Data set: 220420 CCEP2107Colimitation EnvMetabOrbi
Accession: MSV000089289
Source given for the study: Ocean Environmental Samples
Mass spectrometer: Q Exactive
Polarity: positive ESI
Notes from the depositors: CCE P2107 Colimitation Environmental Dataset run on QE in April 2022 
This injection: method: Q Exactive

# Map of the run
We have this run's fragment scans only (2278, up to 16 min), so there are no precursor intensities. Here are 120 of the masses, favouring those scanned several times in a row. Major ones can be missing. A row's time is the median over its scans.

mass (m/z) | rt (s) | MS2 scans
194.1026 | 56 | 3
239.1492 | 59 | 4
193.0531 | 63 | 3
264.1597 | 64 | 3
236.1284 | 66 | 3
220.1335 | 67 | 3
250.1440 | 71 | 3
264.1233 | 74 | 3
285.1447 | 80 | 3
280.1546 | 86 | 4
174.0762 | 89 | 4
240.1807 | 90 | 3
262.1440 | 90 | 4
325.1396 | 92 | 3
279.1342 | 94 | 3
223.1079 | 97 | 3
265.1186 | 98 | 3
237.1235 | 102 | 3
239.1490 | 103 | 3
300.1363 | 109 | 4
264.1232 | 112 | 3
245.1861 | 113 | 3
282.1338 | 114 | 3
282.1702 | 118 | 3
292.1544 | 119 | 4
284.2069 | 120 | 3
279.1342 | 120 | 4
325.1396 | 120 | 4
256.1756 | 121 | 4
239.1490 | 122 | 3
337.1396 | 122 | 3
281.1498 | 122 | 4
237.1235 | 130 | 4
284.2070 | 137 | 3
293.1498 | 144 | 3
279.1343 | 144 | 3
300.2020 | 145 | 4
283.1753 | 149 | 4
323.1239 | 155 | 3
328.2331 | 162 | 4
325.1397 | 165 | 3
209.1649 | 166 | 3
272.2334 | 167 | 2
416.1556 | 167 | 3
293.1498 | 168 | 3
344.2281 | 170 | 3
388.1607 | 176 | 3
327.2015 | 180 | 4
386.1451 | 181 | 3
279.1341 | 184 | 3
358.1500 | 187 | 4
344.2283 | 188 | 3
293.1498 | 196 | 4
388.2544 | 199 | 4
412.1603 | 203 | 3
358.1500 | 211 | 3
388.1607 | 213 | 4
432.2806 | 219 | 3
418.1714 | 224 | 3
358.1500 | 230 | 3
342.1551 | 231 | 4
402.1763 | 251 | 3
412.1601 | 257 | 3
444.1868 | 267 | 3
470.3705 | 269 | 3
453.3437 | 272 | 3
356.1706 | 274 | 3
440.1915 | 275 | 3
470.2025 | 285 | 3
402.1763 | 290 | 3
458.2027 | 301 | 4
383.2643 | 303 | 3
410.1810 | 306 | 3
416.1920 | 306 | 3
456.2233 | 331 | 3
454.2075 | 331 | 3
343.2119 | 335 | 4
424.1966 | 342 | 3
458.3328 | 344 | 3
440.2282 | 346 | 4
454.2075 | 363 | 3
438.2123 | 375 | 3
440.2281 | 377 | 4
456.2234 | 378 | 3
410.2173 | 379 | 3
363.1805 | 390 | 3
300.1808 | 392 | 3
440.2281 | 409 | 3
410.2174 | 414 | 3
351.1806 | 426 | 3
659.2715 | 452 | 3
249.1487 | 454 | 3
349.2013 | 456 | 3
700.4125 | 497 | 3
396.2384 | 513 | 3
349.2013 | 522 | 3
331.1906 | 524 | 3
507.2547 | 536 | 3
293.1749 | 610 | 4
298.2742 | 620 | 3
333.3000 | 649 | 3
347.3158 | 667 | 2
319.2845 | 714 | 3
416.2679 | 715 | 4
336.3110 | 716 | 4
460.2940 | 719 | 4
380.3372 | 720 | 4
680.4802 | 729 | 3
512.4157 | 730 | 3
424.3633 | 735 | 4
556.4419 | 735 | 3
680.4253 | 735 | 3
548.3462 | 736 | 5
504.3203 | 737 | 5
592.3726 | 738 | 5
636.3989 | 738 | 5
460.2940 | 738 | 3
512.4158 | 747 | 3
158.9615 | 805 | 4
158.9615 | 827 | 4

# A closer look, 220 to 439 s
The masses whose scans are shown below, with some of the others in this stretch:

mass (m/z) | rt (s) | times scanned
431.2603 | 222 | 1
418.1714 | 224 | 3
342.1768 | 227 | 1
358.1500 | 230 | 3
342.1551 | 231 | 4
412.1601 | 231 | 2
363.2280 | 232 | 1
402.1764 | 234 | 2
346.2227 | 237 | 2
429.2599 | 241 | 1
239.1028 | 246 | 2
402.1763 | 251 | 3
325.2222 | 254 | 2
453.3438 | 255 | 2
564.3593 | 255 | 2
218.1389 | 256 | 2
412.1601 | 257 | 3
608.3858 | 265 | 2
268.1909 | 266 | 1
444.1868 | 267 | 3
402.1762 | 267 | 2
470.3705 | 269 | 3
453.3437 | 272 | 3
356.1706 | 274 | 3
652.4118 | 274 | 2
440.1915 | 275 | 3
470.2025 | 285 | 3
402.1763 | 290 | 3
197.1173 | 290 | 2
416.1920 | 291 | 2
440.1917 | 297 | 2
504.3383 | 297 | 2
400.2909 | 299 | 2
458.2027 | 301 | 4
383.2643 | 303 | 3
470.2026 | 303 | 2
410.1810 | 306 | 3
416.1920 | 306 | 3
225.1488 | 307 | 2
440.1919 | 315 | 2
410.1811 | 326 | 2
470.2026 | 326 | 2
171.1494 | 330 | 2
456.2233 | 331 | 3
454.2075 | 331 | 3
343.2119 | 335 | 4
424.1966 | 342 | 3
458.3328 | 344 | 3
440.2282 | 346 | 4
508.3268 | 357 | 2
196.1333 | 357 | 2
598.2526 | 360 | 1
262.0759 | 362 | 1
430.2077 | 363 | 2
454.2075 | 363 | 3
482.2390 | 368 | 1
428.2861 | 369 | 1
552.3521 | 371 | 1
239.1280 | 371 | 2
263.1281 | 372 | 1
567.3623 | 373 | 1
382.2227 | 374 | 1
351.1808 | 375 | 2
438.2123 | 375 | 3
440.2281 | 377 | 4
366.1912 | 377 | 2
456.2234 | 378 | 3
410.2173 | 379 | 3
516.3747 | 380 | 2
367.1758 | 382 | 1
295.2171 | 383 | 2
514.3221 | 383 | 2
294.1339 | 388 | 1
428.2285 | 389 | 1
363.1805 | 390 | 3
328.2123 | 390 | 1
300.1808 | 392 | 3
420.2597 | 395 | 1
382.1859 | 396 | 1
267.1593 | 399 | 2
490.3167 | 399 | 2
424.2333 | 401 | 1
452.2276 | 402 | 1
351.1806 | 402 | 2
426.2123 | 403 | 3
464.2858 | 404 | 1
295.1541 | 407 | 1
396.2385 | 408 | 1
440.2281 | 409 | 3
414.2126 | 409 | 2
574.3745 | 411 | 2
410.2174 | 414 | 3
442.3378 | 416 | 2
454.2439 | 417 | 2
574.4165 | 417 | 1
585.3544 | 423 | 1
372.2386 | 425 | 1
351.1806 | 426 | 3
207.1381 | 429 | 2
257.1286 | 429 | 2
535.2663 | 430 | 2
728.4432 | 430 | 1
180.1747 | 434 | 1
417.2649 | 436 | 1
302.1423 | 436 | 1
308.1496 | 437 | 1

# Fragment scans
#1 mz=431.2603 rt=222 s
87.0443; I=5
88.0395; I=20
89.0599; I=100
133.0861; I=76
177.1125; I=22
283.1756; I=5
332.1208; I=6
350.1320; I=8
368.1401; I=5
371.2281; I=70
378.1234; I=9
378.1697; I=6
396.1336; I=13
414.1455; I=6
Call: C17H39N2O10+; most likely C17H35NO10 as [M+NH4]+. No structure assigned.
Annotated peaks:
87.0443 C4H7O2+
88.0395 C3H6NO2+
89.0599 C4H9O2+
133.0861 C6H13O3+
177.1125 C8H17O4+
283.1756 C12H27O7+
371.2281 C16H35O9+ loss of CH4N2O
Possible structures for C17H35NO10 [M+NH4]+ (probability):
NC(=O)OCCOCCOCCOCCOCCOCCOCCOCCO (in silico), p=22%
something else, p=78%

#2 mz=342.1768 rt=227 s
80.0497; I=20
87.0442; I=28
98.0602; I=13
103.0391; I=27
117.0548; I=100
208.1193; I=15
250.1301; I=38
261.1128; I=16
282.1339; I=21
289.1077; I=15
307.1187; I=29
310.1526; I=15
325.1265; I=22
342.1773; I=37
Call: Composition C13H28NO9+; not identified further. Class: Carboxylic acids and derivatives.
Annotated peaks:
87.0442 C4H7O2+
103.0391 C4H7O3+
117.0548 C5H9O3+
342.1773 C13H28NO9+ (precursor)

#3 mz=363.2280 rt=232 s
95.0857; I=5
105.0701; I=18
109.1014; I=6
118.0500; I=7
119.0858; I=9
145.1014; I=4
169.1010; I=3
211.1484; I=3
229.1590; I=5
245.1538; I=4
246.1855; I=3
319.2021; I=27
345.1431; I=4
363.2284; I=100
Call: Composition C20H31N2O4+; not identified further.
Annotated peaks:
95.0857 C7H11+
105.0701 C8H9+
109.1014 C8H13+
118.0500 C4H8NO3+
119.0858 C9H11+
145.1014 C11H13+
169.1010 C13H13+
211.1484 C16H19+
229.1590 C16H21O+
245.1538 C16H21O2+
246.1855 C16H24NO+
319.2021 C18H27N2O3+ loss of C2H4O
363.2284 C20H31N2O4+ (precursor)

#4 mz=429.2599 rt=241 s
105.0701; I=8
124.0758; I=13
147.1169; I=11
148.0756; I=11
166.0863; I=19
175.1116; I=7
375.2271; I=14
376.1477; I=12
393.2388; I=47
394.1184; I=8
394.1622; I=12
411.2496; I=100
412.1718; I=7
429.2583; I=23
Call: C21H37N2O7+; most likely C21H36N2O7 as [M+H]+. No structure assigned.
Annotated peaks:
105.0701 C8H9+
124.0758 C7H10NO+
147.1169 C11H15+
148.0756 C9H10NO+
166.0863 C9H12NO2+
175.1116 C12H15O+
375.2271 C21H31N2O4+ loss of 3 H2O
393.2388 C21H33N2O5+ loss of 2 H2O
411.2496 C21H35N2O6+ loss of H2O
429.2583 C21H37N2O7+ (precursor)

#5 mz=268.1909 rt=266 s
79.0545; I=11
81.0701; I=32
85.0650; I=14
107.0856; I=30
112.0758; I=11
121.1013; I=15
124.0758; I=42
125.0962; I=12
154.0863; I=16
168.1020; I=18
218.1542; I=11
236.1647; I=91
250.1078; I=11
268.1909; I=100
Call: Composition C15H26NO3+; not identified further.
Annotated peaks:
79.0545 C6H7+
81.0701 C6H9+
85.0650 C5H9O+
107.0856 C8H11+
112.0758 C6H10NO+
121.1013 C9H13+
124.0758 C7H10NO+
125.0962 C8H13O+
154.0863 C8H12NO2+
168.1020 C9H14NO2+
218.1542 C14H20NO+
236.1647 C14H22NO2+ loss of CH4O
268.1909 C15H26NO3+ (precursor)
Possible structures for C15H25NO3 [M+H]+ (probability):
COCC1(CO)C(=O)C2CCN1C(C1CCCC1)C2, p=10%
COCC1(CO)C(=O)C2(C3CCCC3)CCN1CC2, p=3%
something else, p=87%

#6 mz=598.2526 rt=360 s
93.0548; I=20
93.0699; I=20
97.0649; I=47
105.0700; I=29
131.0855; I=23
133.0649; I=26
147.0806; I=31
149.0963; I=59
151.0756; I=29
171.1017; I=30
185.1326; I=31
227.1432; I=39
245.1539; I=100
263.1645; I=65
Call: Ranked ion formulas (unconfirmed): C32H37N3NaO7+, score 0.12. Small ions: 171.1017 C9H15O3+, 151.0756 C9H11O2+, 149.0963 C10H13O+, 131.0855 C10H11+, 105.0700 C8H9+, 97.0649 C6H9O+, 93.0699 C7H9+, 93.0548 C3H9O3+.

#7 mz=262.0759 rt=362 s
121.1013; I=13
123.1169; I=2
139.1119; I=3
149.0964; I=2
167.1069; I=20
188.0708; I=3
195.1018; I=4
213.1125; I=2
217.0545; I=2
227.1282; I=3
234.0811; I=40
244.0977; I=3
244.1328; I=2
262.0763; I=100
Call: Likely metal adduct ion.

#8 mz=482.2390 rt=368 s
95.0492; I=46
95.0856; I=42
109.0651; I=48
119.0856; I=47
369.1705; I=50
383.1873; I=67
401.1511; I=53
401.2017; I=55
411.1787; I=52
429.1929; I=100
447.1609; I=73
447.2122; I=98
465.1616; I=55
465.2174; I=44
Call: C24H36NO9+; most likely C24H32O9 as [M+NH4]+. No structure assigned.
Annotated peaks:
95.0492 C6H7O+
95.0856 C7H11+
109.0651 C7H9O+
119.0856 C9H11+
369.1705 C22H25O5+

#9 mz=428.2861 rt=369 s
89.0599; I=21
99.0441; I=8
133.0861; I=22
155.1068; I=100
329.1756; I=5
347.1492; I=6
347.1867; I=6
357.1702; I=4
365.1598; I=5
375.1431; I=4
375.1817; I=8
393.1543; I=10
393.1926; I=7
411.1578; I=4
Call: C19H42NO9+; most likely C19H38O9 as [M+NH4]+. No structure assigned.
Annotated peaks:
89.0599 C4H9O2+
99.0441 C5H7O2+
133.0861 C6H13O3+
155.1068 C9H15O2+

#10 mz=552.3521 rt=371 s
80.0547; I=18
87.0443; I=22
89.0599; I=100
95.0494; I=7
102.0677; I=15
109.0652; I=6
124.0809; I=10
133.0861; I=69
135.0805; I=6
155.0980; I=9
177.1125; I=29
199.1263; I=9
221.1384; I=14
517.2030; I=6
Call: Small ions: 135.0805 C9H11O+, 133.0861 C6H13O3+, 109.0652 C7H9O+, 95.0494 C6H7O+, 89.0599 C4H9O2+, 87.0443 C4H7O2+.

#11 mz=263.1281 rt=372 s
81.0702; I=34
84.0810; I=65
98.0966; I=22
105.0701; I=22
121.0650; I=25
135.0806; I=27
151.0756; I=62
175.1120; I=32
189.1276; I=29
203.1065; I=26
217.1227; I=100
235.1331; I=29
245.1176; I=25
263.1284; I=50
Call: Mass differences fit CO to 235.1331, CH2O2 to 217.1227, C2H4O2 to 203.1065, C2H2O3 to 189.1276. Small ions: 151.0756 C9H11O2+, 135.0806 C9H11O+, 121.0650 C8H9O+, 105.0701 C8H9+, 98.0966 C6H12N+, 84.0810 C5H10N+, 81.0702 C6H9+.

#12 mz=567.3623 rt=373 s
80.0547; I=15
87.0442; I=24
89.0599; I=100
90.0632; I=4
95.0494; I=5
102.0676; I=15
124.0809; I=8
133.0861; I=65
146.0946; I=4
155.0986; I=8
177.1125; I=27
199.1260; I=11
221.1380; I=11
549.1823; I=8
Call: Ranked ion formulas (unconfirmed): C28H52N2NaO8+, score 0.22. Small ions: 133.0861 C6H13O3+, 89.0599 C4H9O2+, 87.0442 C4H7O2+.

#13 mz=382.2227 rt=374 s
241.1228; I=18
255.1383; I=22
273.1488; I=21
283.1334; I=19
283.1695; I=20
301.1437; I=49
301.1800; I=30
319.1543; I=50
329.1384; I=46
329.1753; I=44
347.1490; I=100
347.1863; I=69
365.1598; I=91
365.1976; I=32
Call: C20H32NO6+; most likely C20H28O6 as [M+NH4]+. No structure assigned.
Annotated peaks:
255.1383 C17H19O2+
273.1488 C17H21O3+
283.1334 C18H19O3+
283.1695 C19H23O2+
301.1437 C18H21O4+
301.1800 C19H25O3+
319.1543 C18H23O5+
329.1753 C20H25O4+ loss of 2 H2O + NH3
347.1863 C20H27O5+ loss of H2O + NH3

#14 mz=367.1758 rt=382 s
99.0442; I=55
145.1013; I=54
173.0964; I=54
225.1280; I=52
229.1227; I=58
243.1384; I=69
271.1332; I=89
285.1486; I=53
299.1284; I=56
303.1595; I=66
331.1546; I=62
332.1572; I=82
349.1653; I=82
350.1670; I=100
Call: C19H27O7+; most likely C19H26O7 as [M+H]+. No structure assigned.
Annotated peaks:
99.0442 C5H7O2+
145.1013 C11H13+
173.0964 C12H13O+
225.1280 C16H17O+
229.1227 C15H17O2+
243.1384 C16H19O2+
271.1332 C17H19O3+
285.1486 C18H21O3+
299.1284 C18H19O4+
303.1595 C18H23O4+ loss of CH2O2 + H2O
331.1546 C19H23O5+ loss of 2 H2O
349.1653 C19H25O6+ loss of H2O

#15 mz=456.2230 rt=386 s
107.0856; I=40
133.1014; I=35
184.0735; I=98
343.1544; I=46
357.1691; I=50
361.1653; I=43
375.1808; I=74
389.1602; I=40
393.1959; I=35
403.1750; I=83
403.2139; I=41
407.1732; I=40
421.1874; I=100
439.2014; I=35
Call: Ranked ion formulas (unconfirmed): C22H34NO9+, score 0.54. The first would be C22H30O9 as [M+NH4]+. Assuming C22H34NO9+: assigned product ions: 421.1874 C22H29O8+, 403.1750 C22H27O7+, 389.1602 C21H25O7+, 375.1808 C21H27O6+, 361.1653 C20H25O6+, 357.1691 C21H25O5+, 343.1544 C20H23O5+, 133.1014 C10H13+, 107.0856 C8H11+.

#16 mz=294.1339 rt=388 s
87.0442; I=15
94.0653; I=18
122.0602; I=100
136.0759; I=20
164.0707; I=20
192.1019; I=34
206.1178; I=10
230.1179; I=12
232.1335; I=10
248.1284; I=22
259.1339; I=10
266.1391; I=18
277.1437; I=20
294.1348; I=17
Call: Composition C15H20NO5+; not identified further.
Annotated peaks:
87.0442 C4H7O2+
94.0653 C6H8N+
122.0602 C7H8NO+
136.0759 C8H10NO+
164.0707 C9H10NO2+
192.1019 C11H14NO2+
206.1178 C12H16NO2+ loss of C3H4O3
230.1179 C14H16NO2+ loss of CH2O2 + H2O
232.1335 C14H18NO2+ loss of CH2O3
248.1284 C14H18NO3+ loss of CH2O2
266.1391 C14H20NO4+ loss of CO
294.1348 C15H20NO5+ (precursor)

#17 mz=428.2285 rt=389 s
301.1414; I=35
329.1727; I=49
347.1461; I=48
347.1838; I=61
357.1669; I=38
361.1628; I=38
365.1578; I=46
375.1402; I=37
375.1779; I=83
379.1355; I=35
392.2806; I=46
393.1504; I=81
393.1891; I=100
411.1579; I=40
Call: Composition C21H34NO8+; not identified further. A better scan would help confirm this.

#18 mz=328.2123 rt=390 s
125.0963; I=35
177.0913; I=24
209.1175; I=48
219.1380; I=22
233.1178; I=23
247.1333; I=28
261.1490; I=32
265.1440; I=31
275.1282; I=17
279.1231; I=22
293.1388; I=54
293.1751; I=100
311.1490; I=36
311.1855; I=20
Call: C17H30NO5+; most likely C17H26O5 as [M+NH4]+. No structure assigned.
Annotated peaks:
125.0963 C8H13O+
177.0913 C11H13O2+
209.1175 C12H17O3+
219.1380 C14H19O2+
233.1178 C14H17O3+
247.1333 C15H19O3+
261.1490 C16H21O3+
265.1440 C15H21O4+
293.1751 C17H25O4+ loss of H2O + NH3
311.1855 C17H27O5+ loss of NH3

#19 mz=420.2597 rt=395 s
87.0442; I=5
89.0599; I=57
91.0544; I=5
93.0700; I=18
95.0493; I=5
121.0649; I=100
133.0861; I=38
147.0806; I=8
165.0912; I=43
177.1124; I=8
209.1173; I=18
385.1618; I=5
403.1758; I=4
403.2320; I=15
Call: Likely OCCOCCOCCOCCOCCOCCOCCOc1ccccc1 (C20H34O8, [M+NH4]+). Class: Phenol ethers.
Annotated peaks:
87.0442 C4H7O2+
89.0599 C4H9O2+
91.0544 C7H7+
93.0700 C7H9+
95.0493 C6H7O+
121.0649 C8H9O+
133.0861 C6H13O3+
147.0806 C10H11O+
165.0912 C10H13O2+
177.1124 C8H17O4+
209.1173 C12H17O3+
403.2320 C20H35O8+ loss of NH3
Possible structures for C20H34O8 [M+NH4]+ (probability):
OCCOCCOCCOCCOCCOCCOCCOc1ccccc1, p=78%
something else, p=22%

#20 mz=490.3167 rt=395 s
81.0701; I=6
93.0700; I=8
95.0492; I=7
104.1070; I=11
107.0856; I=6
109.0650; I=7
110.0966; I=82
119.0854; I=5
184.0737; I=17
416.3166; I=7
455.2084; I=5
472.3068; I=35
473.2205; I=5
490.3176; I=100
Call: Composition C28H44NO6+; not identified further.
Annotated peaks:
81.0701 C6H9+
93.0700 C7H9+
95.0492 C6H7O+
104.1070 C5H14NO+
107.0856 C8H11+
109.0650 C7H9O+
110.0966 C7H12N+
119.0854 C9H11+
416.3166 C26H42NO3+ loss of C2H2O3
472.3068 C28H42NO5+ loss of H2O
490.3176 C28H44NO6+ (precursor)

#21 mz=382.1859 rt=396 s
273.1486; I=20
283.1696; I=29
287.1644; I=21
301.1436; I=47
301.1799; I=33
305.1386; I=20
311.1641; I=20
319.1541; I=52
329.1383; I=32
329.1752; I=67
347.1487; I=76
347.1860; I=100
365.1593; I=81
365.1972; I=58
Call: C19H28NO7+; most likely C19H24O7 as [M+NH4]+. No structure assigned.
Annotated peaks:
273.1486 C17H21O3+
287.1644 C18H23O3+ loss of CH5NO4
301.1436 C18H21O4+
305.1386 C17H21O5+ loss of C2H7NO2
319.1541 C18H23O5+ loss of CH5NO2
329.1383 C19H21O5+ loss of 2 H2O + NH3
347.1487 C19H23O6+ loss of H2O + NH3
365.1593 C19H25O7+ loss of NH3

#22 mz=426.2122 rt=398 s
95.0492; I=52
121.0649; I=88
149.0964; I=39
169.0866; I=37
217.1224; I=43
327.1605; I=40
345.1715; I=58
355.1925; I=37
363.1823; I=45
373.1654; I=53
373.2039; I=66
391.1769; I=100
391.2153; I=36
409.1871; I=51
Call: C21H32NO8+; most likely C21H28O8 as [M+NH4]+. No structure assigned.
Annotated peaks:
95.0492 C6H7O+
121.0649 C8H9O+
149.0964 C10H13O+
169.0866 C9H13O3+
217.1224 C14H17O2+
373.1654 C21H25O6+ loss of 2 H2O + NH3
409.1871 C21H29O8+ loss of NH3

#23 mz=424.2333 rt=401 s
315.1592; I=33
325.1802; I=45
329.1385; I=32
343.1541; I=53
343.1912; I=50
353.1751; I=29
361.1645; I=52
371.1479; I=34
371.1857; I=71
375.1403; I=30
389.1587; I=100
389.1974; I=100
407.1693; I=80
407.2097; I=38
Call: C22H34NO7+; most likely C22H30O7 as [M+NH4]+. No structure assigned.
Annotated peaks:
315.1592 C19H23O4+
325.1802 C21H25O3+
329.1385 C19H21O5+
343.1541 C20H23O5+
343.1912 C21H27O4+
353.1751 C22H25O4+
361.1645 C20H25O6+
371.1857 C22H27O5+ loss of 2 H2O + NH3
389.1974 C22H29O6+ loss of H2O + NH3

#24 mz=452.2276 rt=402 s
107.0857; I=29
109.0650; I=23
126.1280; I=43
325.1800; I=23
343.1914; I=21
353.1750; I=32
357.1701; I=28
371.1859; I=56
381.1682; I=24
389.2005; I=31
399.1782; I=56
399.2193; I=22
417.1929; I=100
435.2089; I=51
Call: Composition C23H34NO8+; not identified further.
Annotated peaks:
107.0857 C8H11+
109.0650 C7H9O+
325.1800 C21H25O3+
343.1914 C21H27O4+
353.1750 C22H25O4+
357.1701 C21H25O5+
371.1859 C22H27O5+

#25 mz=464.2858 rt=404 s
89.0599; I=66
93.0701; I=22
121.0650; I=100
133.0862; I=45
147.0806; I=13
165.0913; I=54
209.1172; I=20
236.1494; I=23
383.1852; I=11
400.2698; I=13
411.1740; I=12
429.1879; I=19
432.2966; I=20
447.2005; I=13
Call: Composition C22H42NO9+; not identified further. Class: Phenol ethers.
Annotated peaks:
89.0599 C4H9O2+
93.0701 C7H9+
121.0650 C8H9O+
133.0862 C6H13O3+
147.0806 C10H11O+
165.0913 C10H13O2+
209.1172 C12H17O3+
236.1494 C10H22NO5+
400.2698 C21H38NO6+ loss of CH2O2 + H2O

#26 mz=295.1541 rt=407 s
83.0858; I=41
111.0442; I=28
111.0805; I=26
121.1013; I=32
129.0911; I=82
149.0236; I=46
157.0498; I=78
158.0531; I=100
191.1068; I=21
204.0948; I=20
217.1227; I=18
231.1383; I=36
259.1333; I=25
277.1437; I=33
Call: C16H23O5+; most likely C16H22O5 as [M+H]+. No structure assigned.
Annotated peaks:
83.0858 C6H11+
111.0442 C6H7O2+
111.0805 C7H11O+
121.1013 C9H13+
129.0911 C7H13O2+
149.0236 C8H5O3+
157.0498 C7H9O4+
191.1068 C12H15O2+
217.1227 C14H17O2+ loss of C2H6O3
231.1383 C15H19O2+ loss of CH2O2 + H2O
259.1333 C16H19O3+ loss of 2 H2O
277.1437 C16H21O4+ loss of H2O

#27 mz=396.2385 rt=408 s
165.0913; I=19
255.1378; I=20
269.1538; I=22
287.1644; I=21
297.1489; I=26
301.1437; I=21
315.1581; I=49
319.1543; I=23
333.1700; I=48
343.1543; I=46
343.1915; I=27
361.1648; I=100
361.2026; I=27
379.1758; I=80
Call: C21H34NO6+; most likely C21H30O6 as [M+NH4]+. No structure assigned.
Annotated peaks:
165.0913 C10H13O2+
269.1538 C18H21O2+
287.1644 C18H23O3+
297.1489 C19H21O3+
301.1437 C18H21O4+
319.1543 C18H23O5+
333.1700 C19H25O5+
343.1915 C21H27O4+ loss of 2 H2O + NH3

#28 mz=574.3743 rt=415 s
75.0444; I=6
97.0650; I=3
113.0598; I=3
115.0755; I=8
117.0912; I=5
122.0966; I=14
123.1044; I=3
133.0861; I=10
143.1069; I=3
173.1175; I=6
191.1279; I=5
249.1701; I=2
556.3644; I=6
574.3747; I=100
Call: Ion formula probably C33H52NO7+.
Annotated peaks:
75.0444 C3H7O2+
97.0650 C6H9O+
113.0598 C6H9O2+
115.0755 C6H11O2+
117.0912 C6H13O2+
122.0966 C8H12N+
143.1069 C8H15O2+
173.1175 C9H17O3+
191.1279 C9H19O4+
249.1701 C12H25O5+
556.3644 C33H50NO6+ loss of H2O
574.3747 C33H52NO7+ (precursor)

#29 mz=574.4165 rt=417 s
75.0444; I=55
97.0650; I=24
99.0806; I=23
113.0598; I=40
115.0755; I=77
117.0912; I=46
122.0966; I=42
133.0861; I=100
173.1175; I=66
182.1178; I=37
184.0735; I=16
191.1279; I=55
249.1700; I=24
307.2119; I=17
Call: Composition C27H60NO11+; not identified further.
Annotated peaks:
75.0444 C3H7O2+
97.0650 C6H9O+
99.0806 C6H11O+
113.0598 C6H9O2+
115.0755 C6H11O2+
117.0912 C6H13O2+
133.0861 C6H13O3+
173.1175 C9H17O3+
182.1178 C10H16NO2+
191.1279 C9H19O4+
249.1700 C12H25O5+
307.2119 C15H31O6+

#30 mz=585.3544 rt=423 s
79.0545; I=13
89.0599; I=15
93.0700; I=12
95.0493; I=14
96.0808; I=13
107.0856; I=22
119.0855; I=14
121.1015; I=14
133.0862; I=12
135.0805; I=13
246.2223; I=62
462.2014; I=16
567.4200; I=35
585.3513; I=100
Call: Small ions: 135.0805 C9H11O+, 133.0862 C6H13O3+, 121.1015 C9H13+, 119.0855 C9H11+, 107.0856 C8H11+, 96.0808 C6H10N+, 95.0493 C6H7O+, 93.0700 C7H9+, 89.0599 C4H9O2+, 79.0545 C6H7+.

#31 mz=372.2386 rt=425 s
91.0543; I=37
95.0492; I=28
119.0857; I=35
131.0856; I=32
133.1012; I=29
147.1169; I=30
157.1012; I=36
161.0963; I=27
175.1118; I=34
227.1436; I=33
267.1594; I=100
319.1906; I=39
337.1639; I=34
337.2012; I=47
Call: C19H34NO6+; most likely C19H30O6 as [M+NH4]+. No structure assigned.
Annotated peaks:
91.0543 C7H7+
95.0492 C6H7O+
119.0857 C9H11+
131.0856 C10H11+
133.1012 C10H13+
147.1169 C11H15+
157.1012 C12H13+
161.0963 C11H13O+
175.1118 C12H15O+
227.1436 C16H19O+
267.1594 C15H23O4+
319.1906 C19H27O4+ loss of 2 H2O + NH3
337.2012 C19H29O5+ loss of H2O + NH3

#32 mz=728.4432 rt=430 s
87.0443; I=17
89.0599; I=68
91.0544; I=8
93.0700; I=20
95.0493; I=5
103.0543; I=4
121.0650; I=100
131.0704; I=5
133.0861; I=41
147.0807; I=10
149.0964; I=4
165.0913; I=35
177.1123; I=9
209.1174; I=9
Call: [M+NH4]+ of C34H62O15; best candidate, uncertain: OCCOCCOCCOCCOCCOCCOCCOCCOCCOCCOCCOCCOCCOCCOc1ccccc1. Class: Phenol ethers.
Annotated peaks:
87.0443 C4H7O2+
89.0599 C4H9O2+
91.0544 C7H7+
93.0700 C7H9+
95.0493 C6H7O+
121.0650 C8H9O+
131.0704 C6H11O3+
133.0861 C6H13O3+
147.0807 C10H11O+
165.0913 C10H13O2+
177.1123 C8H17O4+
209.1174 C12H17O3+
Possible structures for C34H62O15 [M+NH4]+ (probability):
OCCOCCOCCOCCOCCOCCOCCOCCOCCOCCOCCOCCOCCOCCOc1ccccc1, p=64%
something else, p=36%

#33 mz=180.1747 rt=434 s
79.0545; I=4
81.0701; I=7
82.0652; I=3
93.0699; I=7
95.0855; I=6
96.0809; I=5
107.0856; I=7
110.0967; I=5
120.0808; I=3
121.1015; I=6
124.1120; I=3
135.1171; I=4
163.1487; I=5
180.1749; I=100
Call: Composition C12H22N+; not identified further.
Annotated peaks:
79.0545 C6H7+
81.0701 C6H9+ loss of C6H13N
82.0652 C5H8N+ loss of C7H14
93.0699 C7H9+ loss of C5H13N
95.0855 C7H11+ loss of C5H11N
96.0809 C6H10N+ loss of C6H12
107.0856 C8H11+ loss of C4H11N
110.0967 C7H12N+ loss of C5H10
121.1015 C9H13+ loss of C3H9N
124.1120 C8H14N+ loss of C4H8
135.1171 C10H15+ loss of C2H7N
163.1487 C12H19+ loss of NH3
180.1749 C12H22N+ (precursor)

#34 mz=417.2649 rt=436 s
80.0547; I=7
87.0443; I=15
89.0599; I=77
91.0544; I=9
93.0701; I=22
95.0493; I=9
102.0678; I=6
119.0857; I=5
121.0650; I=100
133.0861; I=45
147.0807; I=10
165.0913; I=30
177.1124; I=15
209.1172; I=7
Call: Ion formula probably C25H37O5+.
Annotated peaks:
87.0443 C4H7O2+
91.0544 C7H7+
93.0701 C7H9+
95.0493 C6H7O+
119.0857 C9H11+
121.0650 C8H9O+
147.0807 C10H11O+
165.0913 C10H13O2+
209.1172 C12H17O3+

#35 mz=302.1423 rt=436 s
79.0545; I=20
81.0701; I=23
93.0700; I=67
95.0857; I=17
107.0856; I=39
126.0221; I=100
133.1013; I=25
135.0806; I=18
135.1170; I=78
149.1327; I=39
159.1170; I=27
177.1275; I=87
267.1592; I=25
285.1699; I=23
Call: Composition C14H24NO4S+; not identified further.
Annotated peaks:
79.0545 C6H7+
81.0701 C6H9+
93.0700 C7H9+
95.0857 C7H11+
107.0856 C8H11+
126.0221 C2H8NO3S+
133.1013 C10H13+
135.0806 C9H11O+
135.1170 C10H15+
149.1327 C11H17+
159.1170 C12H15+
177.1275 C12H17O+

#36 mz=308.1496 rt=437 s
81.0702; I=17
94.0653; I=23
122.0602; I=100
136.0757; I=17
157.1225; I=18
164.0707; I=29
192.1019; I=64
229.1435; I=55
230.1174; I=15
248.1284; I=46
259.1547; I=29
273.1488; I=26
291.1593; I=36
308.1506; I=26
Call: Composition C16H22NO5+; not identified further.
Annotated peaks:
81.0702 C6H9+
94.0653 C6H8N+
122.0602 C7H8NO+
136.0757 C8H10NO+
157.1225 C9H17O2+
164.0707 C9H10NO2+
192.1019 C11H14NO2+
230.1174 C14H16NO2+ loss of C2H6O3
248.1284 C14H18NO3+ loss of C2H4O2
308.1506 C16H22NO5+ (precursor)

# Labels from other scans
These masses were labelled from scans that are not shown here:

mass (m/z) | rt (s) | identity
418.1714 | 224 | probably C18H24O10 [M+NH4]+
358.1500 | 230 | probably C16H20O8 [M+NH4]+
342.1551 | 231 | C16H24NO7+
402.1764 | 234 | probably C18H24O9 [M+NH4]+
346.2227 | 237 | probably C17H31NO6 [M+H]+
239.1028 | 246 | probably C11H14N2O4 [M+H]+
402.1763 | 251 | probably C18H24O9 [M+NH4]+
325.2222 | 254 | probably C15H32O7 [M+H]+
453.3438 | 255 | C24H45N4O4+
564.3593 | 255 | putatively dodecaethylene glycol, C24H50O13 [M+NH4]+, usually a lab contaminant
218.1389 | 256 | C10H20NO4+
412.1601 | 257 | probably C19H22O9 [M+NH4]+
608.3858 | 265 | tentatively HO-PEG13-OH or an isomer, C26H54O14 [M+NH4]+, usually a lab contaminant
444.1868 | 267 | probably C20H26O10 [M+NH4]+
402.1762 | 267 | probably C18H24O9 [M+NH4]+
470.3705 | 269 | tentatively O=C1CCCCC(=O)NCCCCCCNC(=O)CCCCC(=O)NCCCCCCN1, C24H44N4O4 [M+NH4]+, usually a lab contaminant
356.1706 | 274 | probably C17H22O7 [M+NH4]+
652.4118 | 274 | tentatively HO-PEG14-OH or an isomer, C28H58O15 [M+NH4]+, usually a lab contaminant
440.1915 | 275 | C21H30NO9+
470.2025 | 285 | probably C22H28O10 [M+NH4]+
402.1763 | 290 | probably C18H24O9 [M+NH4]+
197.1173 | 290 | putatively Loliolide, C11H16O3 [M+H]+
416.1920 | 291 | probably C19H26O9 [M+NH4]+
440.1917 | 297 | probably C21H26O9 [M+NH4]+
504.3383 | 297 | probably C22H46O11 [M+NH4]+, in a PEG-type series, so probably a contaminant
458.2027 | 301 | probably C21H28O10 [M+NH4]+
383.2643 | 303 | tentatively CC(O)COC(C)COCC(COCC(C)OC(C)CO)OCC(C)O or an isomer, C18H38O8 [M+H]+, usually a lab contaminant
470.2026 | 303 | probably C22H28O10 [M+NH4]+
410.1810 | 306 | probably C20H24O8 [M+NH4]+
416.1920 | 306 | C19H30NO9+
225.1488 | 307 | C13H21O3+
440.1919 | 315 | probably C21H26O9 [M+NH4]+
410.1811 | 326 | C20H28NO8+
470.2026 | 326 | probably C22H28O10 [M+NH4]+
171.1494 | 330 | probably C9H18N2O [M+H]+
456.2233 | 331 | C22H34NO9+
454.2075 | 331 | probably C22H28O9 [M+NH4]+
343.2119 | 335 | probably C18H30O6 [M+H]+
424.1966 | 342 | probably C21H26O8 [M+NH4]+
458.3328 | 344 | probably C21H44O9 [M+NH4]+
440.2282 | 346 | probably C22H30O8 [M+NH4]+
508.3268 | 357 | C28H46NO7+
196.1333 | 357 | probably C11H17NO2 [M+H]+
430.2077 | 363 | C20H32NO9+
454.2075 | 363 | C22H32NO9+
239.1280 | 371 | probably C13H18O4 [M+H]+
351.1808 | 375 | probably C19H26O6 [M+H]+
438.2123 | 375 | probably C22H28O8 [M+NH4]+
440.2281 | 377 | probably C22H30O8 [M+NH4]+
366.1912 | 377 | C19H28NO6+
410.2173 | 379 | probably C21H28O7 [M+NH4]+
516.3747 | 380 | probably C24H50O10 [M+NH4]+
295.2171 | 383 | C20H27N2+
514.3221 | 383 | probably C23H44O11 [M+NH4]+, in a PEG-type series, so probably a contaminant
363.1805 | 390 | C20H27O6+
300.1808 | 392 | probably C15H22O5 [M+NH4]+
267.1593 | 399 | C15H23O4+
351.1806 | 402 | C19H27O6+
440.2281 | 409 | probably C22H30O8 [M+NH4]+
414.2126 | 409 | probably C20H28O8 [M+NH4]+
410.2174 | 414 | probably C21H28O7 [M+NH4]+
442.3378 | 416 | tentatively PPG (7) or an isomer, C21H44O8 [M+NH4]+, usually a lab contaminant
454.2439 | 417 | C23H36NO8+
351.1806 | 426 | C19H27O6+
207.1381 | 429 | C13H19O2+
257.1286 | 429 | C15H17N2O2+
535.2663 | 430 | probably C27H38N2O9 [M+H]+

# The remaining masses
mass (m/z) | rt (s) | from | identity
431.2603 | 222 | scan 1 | probably C17H35NO10 [M+NH4]+
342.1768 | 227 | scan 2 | C13H28NO9+
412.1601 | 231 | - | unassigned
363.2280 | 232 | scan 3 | C20H31N2O4+
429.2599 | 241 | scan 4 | probably C21H36N2O7 [M+H]+
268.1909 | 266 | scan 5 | C15H26NO3+
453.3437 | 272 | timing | probably [M+H]+ of the molecule that gives 470.3705 (tentatively O=C1CCCCC(=O)NCCCCCCNC(=O)CCCCC(=O)NCCCCCCN1), usually a lab contaminant
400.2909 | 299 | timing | probably [M+NH4]+ of the molecule that gives 383.2643 (tentatively CC(O)COC(C)COCC(COCC(C)OC(C)CO)OCC(C)O or an isomer), usually a lab contaminant
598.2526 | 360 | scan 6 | unassigned
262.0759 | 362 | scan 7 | probably a metal adduct ion
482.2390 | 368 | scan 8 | probably C24H32O9 [M+NH4]+
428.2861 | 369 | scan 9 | probably C19H38O9 [M+NH4]+
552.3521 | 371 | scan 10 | unassigned
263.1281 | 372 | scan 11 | unassigned
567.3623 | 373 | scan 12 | unassigned
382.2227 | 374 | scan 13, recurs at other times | probably C20H28O6 [M+NH4]+ (perhaps background, or a peak's tail)
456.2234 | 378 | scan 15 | unassigned
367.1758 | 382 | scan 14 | probably C19H26O7 [M+H]+
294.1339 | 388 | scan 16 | C15H20NO5+
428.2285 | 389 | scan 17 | probably C21H34NO8+
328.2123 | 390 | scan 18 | probably C17H26O5 [M+NH4]+
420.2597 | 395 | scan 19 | likely OCCOCCOCCOCCOCCOCCOCCOc1ccccc1, C20H34O8 [M+NH4]+, usually a lab contaminant
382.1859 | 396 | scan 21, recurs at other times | probably C19H24O7 [M+NH4]+ (perhaps background, or a peak's tail)
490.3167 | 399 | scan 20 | C28H44NO6+
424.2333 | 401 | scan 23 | probably C22H30O7 [M+NH4]+
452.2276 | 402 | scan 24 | C23H34NO8+
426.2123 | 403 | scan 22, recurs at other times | probably C21H28O8 [M+NH4]+ (perhaps background, or a peak's tail)
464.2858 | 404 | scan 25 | C22H42NO9+, in a PEG-type series, so probably a contaminant
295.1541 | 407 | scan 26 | probably C16H22O5 [M+H]+
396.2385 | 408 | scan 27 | probably C21H30O6 [M+NH4]+
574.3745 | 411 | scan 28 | tentatively C33H52NO7+
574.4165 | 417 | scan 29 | C27H60NO11+
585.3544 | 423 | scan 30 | unassigned
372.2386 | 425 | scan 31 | probably C19H30O6 [M+NH4]+
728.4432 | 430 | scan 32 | tentatively OCCOCCOCCOCCOCCOCCOCCOCCOCCOCCOCCOCCOCCOCCOc1ccccc1, C34H62O15 [M+NH4]+, usually a lab contaminant
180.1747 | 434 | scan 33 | C12H22N+
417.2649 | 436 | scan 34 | tentatively C25H37O5+
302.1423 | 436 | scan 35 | C14H24NO4S+
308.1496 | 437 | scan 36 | C16H22NO5+

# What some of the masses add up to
- At 269 s, 2 masses probably come from one molecule, tentatively O=C1CCCCC(=O)NCCCCCCNC(=O)CCCCC(=O)NCCCCCCN1 (C24H44N4O4), usually a lab contaminant: 470.3705 [M+NH4]+ and 453.3437 [M+H]+.
- At 303 s, 2 masses probably come from one molecule, tentatively CC(O)COC(C)COCC(COCC(C)OC(C)CO)OCC(C)O or an isomer (C18H38O8), usually a lab contaminant: 383.2643 [M+H]+ and 400.2909 [M+NH4]+.